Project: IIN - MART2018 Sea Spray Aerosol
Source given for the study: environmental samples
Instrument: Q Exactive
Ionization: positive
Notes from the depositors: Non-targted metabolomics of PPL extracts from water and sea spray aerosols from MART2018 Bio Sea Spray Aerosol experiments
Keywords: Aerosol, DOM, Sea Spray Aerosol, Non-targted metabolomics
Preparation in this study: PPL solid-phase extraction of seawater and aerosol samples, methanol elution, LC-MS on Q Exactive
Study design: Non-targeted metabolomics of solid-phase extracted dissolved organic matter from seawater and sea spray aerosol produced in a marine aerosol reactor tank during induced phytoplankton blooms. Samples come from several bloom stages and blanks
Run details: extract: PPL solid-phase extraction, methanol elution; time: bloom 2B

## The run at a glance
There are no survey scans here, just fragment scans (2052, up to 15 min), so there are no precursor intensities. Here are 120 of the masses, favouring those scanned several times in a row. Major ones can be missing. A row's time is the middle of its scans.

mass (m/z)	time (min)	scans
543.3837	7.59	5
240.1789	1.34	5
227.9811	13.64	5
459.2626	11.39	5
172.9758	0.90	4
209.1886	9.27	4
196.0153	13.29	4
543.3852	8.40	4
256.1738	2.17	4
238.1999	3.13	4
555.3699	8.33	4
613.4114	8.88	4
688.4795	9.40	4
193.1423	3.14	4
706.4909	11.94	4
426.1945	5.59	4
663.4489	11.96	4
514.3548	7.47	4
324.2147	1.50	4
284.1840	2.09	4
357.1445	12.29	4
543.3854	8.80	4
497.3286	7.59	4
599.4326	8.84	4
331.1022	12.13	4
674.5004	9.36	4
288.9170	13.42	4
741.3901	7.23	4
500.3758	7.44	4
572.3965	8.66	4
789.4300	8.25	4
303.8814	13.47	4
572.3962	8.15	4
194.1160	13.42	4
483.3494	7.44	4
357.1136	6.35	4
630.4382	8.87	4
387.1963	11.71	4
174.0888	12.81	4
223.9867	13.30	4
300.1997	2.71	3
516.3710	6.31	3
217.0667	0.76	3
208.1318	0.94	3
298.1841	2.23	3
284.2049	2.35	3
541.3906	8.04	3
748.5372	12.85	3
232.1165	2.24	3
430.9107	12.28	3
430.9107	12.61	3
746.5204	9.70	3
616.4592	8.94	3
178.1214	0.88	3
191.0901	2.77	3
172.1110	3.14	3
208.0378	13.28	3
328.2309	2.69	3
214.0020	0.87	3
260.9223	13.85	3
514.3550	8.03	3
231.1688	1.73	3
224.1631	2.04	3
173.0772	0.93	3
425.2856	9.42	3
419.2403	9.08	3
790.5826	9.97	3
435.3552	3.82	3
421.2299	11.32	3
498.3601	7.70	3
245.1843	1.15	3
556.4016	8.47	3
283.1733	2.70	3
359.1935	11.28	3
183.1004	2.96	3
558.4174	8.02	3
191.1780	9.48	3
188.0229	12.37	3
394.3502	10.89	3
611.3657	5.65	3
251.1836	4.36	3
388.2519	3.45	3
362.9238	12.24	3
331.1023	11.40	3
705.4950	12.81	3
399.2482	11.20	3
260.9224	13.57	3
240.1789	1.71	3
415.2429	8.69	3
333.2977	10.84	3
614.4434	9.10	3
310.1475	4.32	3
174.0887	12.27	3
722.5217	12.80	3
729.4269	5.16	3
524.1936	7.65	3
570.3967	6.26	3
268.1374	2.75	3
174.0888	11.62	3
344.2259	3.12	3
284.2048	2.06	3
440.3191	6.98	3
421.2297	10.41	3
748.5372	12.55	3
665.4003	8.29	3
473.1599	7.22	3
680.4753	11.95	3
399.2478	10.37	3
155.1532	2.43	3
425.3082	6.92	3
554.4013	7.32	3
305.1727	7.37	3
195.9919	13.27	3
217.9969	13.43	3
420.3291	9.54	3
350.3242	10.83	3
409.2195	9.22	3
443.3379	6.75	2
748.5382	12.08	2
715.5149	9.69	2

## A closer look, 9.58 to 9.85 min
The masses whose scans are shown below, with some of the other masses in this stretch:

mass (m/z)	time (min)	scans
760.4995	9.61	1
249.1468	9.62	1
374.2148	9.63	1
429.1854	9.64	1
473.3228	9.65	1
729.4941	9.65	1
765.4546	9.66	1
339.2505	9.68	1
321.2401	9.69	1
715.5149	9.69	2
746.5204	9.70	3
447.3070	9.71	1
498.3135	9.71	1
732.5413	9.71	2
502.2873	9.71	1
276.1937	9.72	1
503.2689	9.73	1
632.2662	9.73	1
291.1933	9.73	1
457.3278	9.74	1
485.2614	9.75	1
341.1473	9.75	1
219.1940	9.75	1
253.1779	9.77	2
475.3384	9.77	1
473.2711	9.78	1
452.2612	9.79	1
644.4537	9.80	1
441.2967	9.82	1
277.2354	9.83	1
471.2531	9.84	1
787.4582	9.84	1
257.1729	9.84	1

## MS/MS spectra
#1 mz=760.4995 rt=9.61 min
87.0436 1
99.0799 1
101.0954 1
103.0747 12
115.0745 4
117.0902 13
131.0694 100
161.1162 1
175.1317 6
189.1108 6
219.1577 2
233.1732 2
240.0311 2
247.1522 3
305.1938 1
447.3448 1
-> Ion C36H74NO15+, likely [M+NH4]+ of C36H70O15; structure open.
Peak assignments: 189.1108 C9H17O4+; 175.1317 C9H19O3+; 131.0694 C6H11O3+; 117.0902 C6H13O2+; 103.0747 C5H11O2+

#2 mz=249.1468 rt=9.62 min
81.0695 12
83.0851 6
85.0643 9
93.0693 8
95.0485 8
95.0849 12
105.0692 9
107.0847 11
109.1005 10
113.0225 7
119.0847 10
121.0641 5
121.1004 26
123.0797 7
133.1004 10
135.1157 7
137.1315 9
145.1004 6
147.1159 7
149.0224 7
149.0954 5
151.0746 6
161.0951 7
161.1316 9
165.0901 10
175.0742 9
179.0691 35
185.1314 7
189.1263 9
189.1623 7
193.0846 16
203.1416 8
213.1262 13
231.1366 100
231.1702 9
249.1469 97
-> Ion C15H21O3+, likely [M+H]+ of C15H20O3; structure open.
Peak assignments: 249.1469 C15H21O3+ precursor; 231.1366 C15H19O2+ (H2O lost); 213.1262 C15H17O+ (2 H2O lost); 203.1416 C14H19O+ (CH2O2 lost); 193.0846 C11H13O3+ (C4H8 lost); 189.1263 C13H17O+ (C2H4O2 lost); 185.1314 C14H17+ (CH2O2 + H2O lost); 179.0691 C10H11O3+ (C5H10 lost); 175.0742 C11H11O2+ (C4H10O lost); 165.0901 C10H13O2+ (C5H8O lost); 161.1316 C12H17+ (C3H4O3 lost); 161.0951 C11H13O+ (C4H8O2 lost); 151.0746 C9H11O2+ (C6H10O lost); 149.0954 C10H13O+ (C5H8O2 lost); 149.0224 C8H5O3+ (C7H16 lost); 147.1159 C11H15+ (C4H6O3 lost); 145.1004 C11H13+ (C4H8O3 lost); 137.1315 C10H17+ (C5H4O3 lost); 135.1157 C10H15+ (C5H6O3 lost); 133.1004 C10H13+ (C5H8O3 lost); 123.0797 C8H11O+ (C7H10O2 lost); 121.1004 C9H13+ (C6H8O3 lost); 121.0641 C8H9O+ (C7H12O2 lost); 119.0847 C9H11+ (C6H10O3 lost); 113.0225 C5H5O3+ (C10H16 lost); 109.1005 C8H13+ (C7H8O3 lost); 107.0847 C8H11+ (C7H10O3 lost); 105.0692 C8H9+ (C7H12O3 lost); 95.0849 C7H11+ (C8H10O3 lost); 95.0485 C6H7O+ (C9H14O2 lost); 93.0693 C7H9+ (C8H12O3 lost); 85.0643 C5H9O+ (C10H12O2 lost); 83.0851 C6H11+ (C9H10O3 lost); 81.0695 C6H9+ (C9H12O3 lost)

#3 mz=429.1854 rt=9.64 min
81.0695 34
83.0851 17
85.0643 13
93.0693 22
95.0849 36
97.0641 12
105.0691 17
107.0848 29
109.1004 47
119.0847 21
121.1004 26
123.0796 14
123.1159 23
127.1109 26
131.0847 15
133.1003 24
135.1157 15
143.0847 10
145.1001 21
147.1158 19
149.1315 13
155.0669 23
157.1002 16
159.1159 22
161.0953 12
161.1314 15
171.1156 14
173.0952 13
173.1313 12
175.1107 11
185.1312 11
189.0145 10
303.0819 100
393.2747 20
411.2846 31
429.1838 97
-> Ion C22H30NaO7+, likely [M+Na]+ of C22H30O7; structure open.
Peak assignments: 429.1838 C22H30NaO7+ precursor; 303.0819 C14H16NaO6+ (C8H14O lost); 189.0145 C8H6NaO4+; 185.1312 C14H17+; 175.1107 C12H15O+; 173.1313 C13H17+; 173.0952 C12H13O+; 171.1156 C13H15+; 161.1314 C12H17+; 161.0953 C11H13O+; 159.1159 C12H15+; 157.1002 C12H13+; 155.0669 C6H12NaO3+; 149.1315 C11H17+; 147.1158 C11H15+; 145.1001 C11H13+; 143.0847 C11H11+; 135.1157 C10H15+; 133.1003 C10H13+; 131.0847 C10H11+; 127.1109 C8H15O+; 123.1159 C9H15+; 123.0796 C8H11O+; 121.1004 C9H13+; 119.0847 C9H11+; 109.1004 C8H13+; 107.0848 C8H11+; 105.0691 C8H9+; 97.0641 C6H9O+; 95.0849 C7H11+; 93.0693 C7H9+; 85.0643 C5H9O+; 83.0851 C6H11+; 81.0695 C6H9+

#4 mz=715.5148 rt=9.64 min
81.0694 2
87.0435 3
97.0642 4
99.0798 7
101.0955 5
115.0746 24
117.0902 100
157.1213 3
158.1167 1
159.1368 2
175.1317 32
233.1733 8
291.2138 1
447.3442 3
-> Tentatively PPG (12), CC(O)COC(C)COC(C)COC(C)COC(C)COC(C)COC(C)COC(C)COC(C)COC(C)COC(C)COC(C)CO (C36H74O13, [M+H]+).
Ranked candidates for C36H74O13 [M+H]+: PPG (12), CC(O)COC(C)COC(C)COC(C)COC(C)COC(C)COC(C)COC(C)COC(C)COC(C)COC(C)COC(C)CO 69%; none of these 31%
Peak assignments: 233.1733 C12H25O4+; 175.1317 C9H19O3+; 117.0902 C6H13O2+; 115.0746 C6H11O2+; 101.0955 C6H13O+; 99.0798 C6H11O+; 97.0642 C6H9O+

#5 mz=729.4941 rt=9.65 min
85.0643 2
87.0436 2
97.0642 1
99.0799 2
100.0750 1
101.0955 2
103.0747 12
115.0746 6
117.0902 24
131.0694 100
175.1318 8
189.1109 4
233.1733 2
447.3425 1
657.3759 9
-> Ion C36H73O14+, likely [M+H]+ of C36H72O14; structure open. Likely class: Organooxygen compounds.
Ranked candidates for C36H72O14 [M+H]+: CC(O)COC(C)COC(C)COC(C)COC(C)COC(C)COC(C)COC(C)COC(C)COC(C)COC(C)COCCC(=O)O 8%; CC(O)COC(C)COC(C)COC(C)COC(C)COC(C)COC(C)COC(C)COC(C)COC(C)COC(C)COC(C)C(=O)O (in silico) 6%; none of these 86%
Peak assignments: 175.1318 C9H19O3+; 131.0694 C6H11O3+; 117.0902 C6H13O2+; 115.0746 C6H11O2+; 103.0747 C5H11O2+

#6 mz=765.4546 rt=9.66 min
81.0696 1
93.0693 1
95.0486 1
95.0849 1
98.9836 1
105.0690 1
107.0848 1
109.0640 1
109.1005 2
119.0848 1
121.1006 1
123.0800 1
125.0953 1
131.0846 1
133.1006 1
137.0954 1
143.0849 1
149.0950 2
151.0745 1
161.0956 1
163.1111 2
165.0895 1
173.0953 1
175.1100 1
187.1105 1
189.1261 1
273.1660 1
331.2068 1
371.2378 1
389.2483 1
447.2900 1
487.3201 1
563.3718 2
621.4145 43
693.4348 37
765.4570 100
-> Elutes with scan 1, and together they fit one molecule, C36H70O15, as [M+NH4]+ there and [M+Na]+ here. So this ion is probably C36H70NaO15+.
Peak assignments: 765.4570 C36H70NaO15+ precursor; 693.4348 C33H66NaO13+ (C3H4O2 lost); 621.4145 C30H62NaO11+ (C6H8O4 lost); 149.0950 C10H13O+

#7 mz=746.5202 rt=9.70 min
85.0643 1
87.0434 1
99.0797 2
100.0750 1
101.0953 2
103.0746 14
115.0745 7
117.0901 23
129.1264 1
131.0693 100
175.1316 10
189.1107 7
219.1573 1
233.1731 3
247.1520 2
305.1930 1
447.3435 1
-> Appears at about the same time as scan 5, and together they fit one molecule, C36H72O14, as [M+H]+ there and [M+NH4]+ here. So this ion is probably C36H76NO14+.
Ranked candidates for C36H72O14 [M+NH4]+: CC(O)COC(C)COC(C)COC(C)COC(C)COC(C)COC(C)COC(C)COC(C)COC(C)COC(C)COC(C)C(=O)O (in silico) 10%; CC(O)COC(C)COC(C)COC(C)COC(C)COC(C)COC(C)COC(C)COC(C)COC(C)COC(C)COCCC(=O)O 5%; none of these 85%
Peak assignments: 189.1107 C9H17O4+; 175.1316 C9H19O3+; 131.0693 C6H11O3+; 117.0901 C6H13O2+; 115.0745 C6H11O2+; 103.0746 C5H11O2+

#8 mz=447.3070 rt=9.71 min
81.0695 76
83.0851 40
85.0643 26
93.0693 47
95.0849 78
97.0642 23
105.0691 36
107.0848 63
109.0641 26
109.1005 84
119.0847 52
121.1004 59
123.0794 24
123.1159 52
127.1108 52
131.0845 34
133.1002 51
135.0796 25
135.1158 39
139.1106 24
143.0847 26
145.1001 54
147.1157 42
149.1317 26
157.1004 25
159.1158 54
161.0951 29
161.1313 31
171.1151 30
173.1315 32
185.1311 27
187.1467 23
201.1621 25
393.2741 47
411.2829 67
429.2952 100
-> The ion is C27H43O5+.
Peak assignments: 201.1621 C15H21+; 187.1467 C14H19+; 185.1311 C14H17+; 173.1315 C13H17+; 171.1151 C13H15+; 161.1313 C12H17+; 161.0951 C11H13O+; 159.1158 C12H15+; 157.1004 C12H13+; 149.1317 C11H17+; 147.1157 C11H15+; 145.1001 C11H13+; 143.0847 C11H11+; 139.1106 C9H15O+; 135.1158 C10H15+; 135.0796 C9H11O+; 133.1002 C10H13+; 131.0845 C10H11+; 127.1108 C8H15O+; 123.1159 C9H15+; 123.0794 C8H11O+; 121.1004 C9H13+; 119.0847 C9H11+; 109.1005 C8H13+; 109.0641 C7H9O+; 107.0848 C8H11+; 105.0691 C8H9+; 97.0642 C6H9O+; 95.0849 C7H11+; 93.0693 C7H9+; 85.0643 C5H9O+; 83.0851 C6H11+; 81.0695 C6H9+

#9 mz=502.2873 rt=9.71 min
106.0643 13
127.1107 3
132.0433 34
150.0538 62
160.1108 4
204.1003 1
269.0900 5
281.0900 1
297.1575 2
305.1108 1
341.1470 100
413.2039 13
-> Ion formula probably C27H40N3O6+.
Peak assignments: 413.2039 C23H29N2O5+ (C4H11NO lost); 341.1470 C19H21N2O4+ (C8H19NO2 lost); 269.0900 C15H13N2O3+; 150.0538 C8H8NO2+; 132.0433 C8H6NO+; 106.0643 C7H8N+

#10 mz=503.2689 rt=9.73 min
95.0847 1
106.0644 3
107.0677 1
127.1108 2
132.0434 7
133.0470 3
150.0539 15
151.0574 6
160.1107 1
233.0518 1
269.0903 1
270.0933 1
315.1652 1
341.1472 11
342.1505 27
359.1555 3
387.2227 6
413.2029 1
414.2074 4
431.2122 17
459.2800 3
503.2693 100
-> Fragments with one fitting formula: 127.1108 C8H15O+, 106.0644 C7H8N+.

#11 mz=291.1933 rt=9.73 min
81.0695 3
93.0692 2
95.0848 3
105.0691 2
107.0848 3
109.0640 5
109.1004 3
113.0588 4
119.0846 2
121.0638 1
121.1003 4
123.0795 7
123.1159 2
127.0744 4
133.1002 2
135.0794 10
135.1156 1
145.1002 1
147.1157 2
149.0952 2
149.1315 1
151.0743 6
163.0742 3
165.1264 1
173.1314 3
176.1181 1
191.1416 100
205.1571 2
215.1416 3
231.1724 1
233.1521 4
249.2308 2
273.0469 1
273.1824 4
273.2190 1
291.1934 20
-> The ion is C18H27O3+.
Peak assignments: 291.1934 C18H27O3+ precursor; 273.1824 C18H25O2+ (H2O lost); 233.1521 C15H21O2+ (C3H6O lost); 191.1416 C13H19O+ (C5H8O2 lost); 151.0743 C9H11O2+ (C9H16O lost); 135.0794 C9H11O+ (C9H16O2 lost); 123.0795 C8H11O+ (C10H16O2 lost); 109.0640 C7H9O+ (C11H18O2 lost)

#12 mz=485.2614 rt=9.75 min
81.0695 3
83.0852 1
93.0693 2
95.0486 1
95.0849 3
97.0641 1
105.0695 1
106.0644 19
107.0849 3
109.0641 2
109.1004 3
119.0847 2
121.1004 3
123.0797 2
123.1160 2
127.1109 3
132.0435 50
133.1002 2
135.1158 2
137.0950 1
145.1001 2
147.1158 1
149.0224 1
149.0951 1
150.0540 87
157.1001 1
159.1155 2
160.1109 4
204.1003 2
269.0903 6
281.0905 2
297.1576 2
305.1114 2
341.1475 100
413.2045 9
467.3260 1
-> Ion formula probably C27H37N2O6+.
Peak assignments: 413.2045 C23H29N2O5+ (C4H8O lost); 341.1475 C19H21N2O4+ (C8H16O2 lost); 269.0903 C15H13N2O3+; 160.1109 C11H14N+; 150.0540 C8H8NO2+; 132.0435 C8H6NO+; 106.0644 C7H8N+

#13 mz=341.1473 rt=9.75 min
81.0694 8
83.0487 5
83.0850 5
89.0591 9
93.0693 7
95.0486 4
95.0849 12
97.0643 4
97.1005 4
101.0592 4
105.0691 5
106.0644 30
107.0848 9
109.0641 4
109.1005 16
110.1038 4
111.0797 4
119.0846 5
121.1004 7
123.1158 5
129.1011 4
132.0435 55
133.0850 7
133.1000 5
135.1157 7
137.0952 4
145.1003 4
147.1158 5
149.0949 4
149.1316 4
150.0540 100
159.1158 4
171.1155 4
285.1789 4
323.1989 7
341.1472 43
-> Candidate ion formulas, none certain: C19H21N2O4+ 0.77. If right, neutral C19H20N2O4, [M+H]+. Under C19H21N2O4+: peaks explained: 159.1158 C12H15+, 150.0540 C8H8NO2+, 147.1158 C11H15+, 145.1003 C11H13+, 135.1157 C10H15+, 133.1000 C10H13+, 132.0435 C8H6NO+, 123.1158 C9H15+, 121.1004 C9H13+, 119.0846 C9H11+, 111.0797 C7H11O+, 109.1005 C8H13+, 107.0848 C8H11+, 106.0644 C7H8N+, 105.0691 C8H9+, 101.0592 C5H9O2+, 95.0849 C7H11+, 93.0693 C7H9+, 83.0850 C6H11+, 83.0487 C5H7O+, 81.0694 C6H9+.

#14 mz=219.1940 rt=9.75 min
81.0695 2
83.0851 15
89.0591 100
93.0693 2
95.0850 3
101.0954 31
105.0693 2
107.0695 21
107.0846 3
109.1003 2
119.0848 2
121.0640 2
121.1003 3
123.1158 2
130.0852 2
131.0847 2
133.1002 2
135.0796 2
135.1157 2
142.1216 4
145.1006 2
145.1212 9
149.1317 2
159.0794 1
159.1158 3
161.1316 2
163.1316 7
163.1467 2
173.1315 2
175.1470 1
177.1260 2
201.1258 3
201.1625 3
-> [M+H]+ of C12H26O3; a weak lead is 1-[2-(2-butoxyethoxy)ethoxy]butane, CCCCOCCOCCOCCCC or something close to it.
Peak assignments: 163.1316 C8H19O3+ (C4H8 lost); 145.1212 C8H17O2+ (C4H10O lost); 107.0695 C4H11O3+ (C8H16 lost); 101.0954 C6H13O+ (C6H14O2 lost); 83.0851 C6H11+

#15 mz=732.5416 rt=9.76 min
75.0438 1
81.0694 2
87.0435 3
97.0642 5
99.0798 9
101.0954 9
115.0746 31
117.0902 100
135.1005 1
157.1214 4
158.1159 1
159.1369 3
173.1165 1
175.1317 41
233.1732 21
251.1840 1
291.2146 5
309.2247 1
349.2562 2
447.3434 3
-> Comes out with scan 4, and together they fit one molecule, C36H74O13, as [M+H]+ there and [M+NH4]+ here. [M+NH4]+ of C36H74O13, probably PPG (12), CC(O)COC(C)COC(C)COC(C)COC(C)COC(C)COC(C)COC(C)COC(C)COC(C)COC(C)COC(C)CO.
Ranked candidates for C36H74O13 [M+NH4]+: PPG (12), CC(O)COC(C)COC(C)COC(C)COC(C)COC(C)COC(C)COC(C)COC(C)COC(C)COC(C)COC(C)CO 89%; none of these 11%
Peak assignments: 291.2146 C15H31O5+; 233.1732 C12H25O4+; 175.1317 C9H19O3+; 117.0902 C6H13O2+; 115.0746 C6H11O2+; 101.0954 C6H13O+; 99.0798 C6H11O+; 97.0642 C6H9O+

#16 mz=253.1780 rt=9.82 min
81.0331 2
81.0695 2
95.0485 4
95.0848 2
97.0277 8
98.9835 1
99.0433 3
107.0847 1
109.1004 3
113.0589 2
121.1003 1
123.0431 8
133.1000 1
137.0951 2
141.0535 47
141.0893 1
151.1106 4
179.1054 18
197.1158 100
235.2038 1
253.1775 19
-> Ion C15H25O3+, likely [M+H]+ of C15H24O3; structure open.
Ranked candidates for C15H24O3 [M+H]+: 5,7-ditert-butyl-8-oxabicyclo[3.2.1]octane-3,6-dione, CC(C)(C)C1C(=O)C2(C(C)(C)C)CC(=O)CC1O2 9%; CC(C)(C)CC(=O)C=CC=CC(=O)OC(C)(C)C (in silico) 4%; none of these 87%
Peak assignments: 253.1775 C15H25O3+ precursor; 197.1158 C11H17O3+ (C4H8 lost); 179.1054 C11H15O2+ (C4H10O lost); 141.0535 C7H9O3+ (C8H16 lost); 123.0431 C7H7O2+ (C8H18O lost); 97.0277 C5H5O2+ (C10H20O lost)

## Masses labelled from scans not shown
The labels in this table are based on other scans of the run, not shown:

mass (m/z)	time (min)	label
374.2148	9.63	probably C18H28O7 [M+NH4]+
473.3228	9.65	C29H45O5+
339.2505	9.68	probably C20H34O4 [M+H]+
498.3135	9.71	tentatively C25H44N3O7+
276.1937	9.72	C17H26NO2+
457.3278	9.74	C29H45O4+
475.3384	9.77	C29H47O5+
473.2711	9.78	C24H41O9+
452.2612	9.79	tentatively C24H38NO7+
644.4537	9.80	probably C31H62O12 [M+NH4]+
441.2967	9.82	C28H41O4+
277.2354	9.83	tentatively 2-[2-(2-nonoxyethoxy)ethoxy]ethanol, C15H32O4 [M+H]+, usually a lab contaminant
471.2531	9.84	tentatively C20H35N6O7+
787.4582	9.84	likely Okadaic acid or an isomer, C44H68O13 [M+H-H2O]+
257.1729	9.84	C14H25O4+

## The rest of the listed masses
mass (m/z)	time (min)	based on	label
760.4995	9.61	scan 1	probably C36H70O15 [M+NH4]+
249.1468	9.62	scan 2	probably C15H20O3 [M+H]+
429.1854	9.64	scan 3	probably C22H30O7 [M+Na]+
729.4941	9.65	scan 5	probably C36H72O14 [M+H]+
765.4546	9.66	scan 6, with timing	probably [M+Na]+ of the molecule that gives 760.4995 (C36H70O15)
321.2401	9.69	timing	probably [M+H-H2O]+ of the molecule that gives 339.2505 (C20H34O4)
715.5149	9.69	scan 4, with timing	probably [M+H]+ of the molecule that gives 732.5413 (likely PPG (12)), usually a lab contaminant
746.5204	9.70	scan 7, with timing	probably [M+NH4]+ of the molecule that gives 729.4941 (C36H72O14)
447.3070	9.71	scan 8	C27H43O5+
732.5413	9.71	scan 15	likely PPG (12), C36H74O13 [M+NH4]+, usually a lab contaminant
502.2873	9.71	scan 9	tentatively C27H40N3O6+
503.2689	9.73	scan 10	unknown
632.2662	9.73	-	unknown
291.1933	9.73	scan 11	C18H27O3+
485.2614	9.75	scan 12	tentatively C27H37N2O6+
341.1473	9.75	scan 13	unknown
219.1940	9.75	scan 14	tentatively 1-[2-(2-butoxyethoxy)ethoxy]butane or an isomer, C12H26O3 [M+H]+, usually a lab contaminant
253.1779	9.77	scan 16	probably C15H24O3 [M+H]+

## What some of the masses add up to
- At 9.61 min, 2 masses probably come from one molecule, C36H70O15: 760.4995 [M+NH4]+ and 765.4546 [M+Na]+.
- At 9.65 min, 2 masses probably come from one molecule, C36H72O14: 729.4941 [M+H]+ and 746.5204 [M+NH4]+.
- At 9.68 min, 2 masses probably come from one molecule, C20H34O4: 339.2505 [M+H]+ and 321.2401 [M+H-H2O]+.
- At 9.71 min, 2 masses probably come from one molecule, likely PPG (12) (C36H74O13), usually a lab contaminant: 732.5413 [M+NH4]+ and 715.5149 [M+H]+.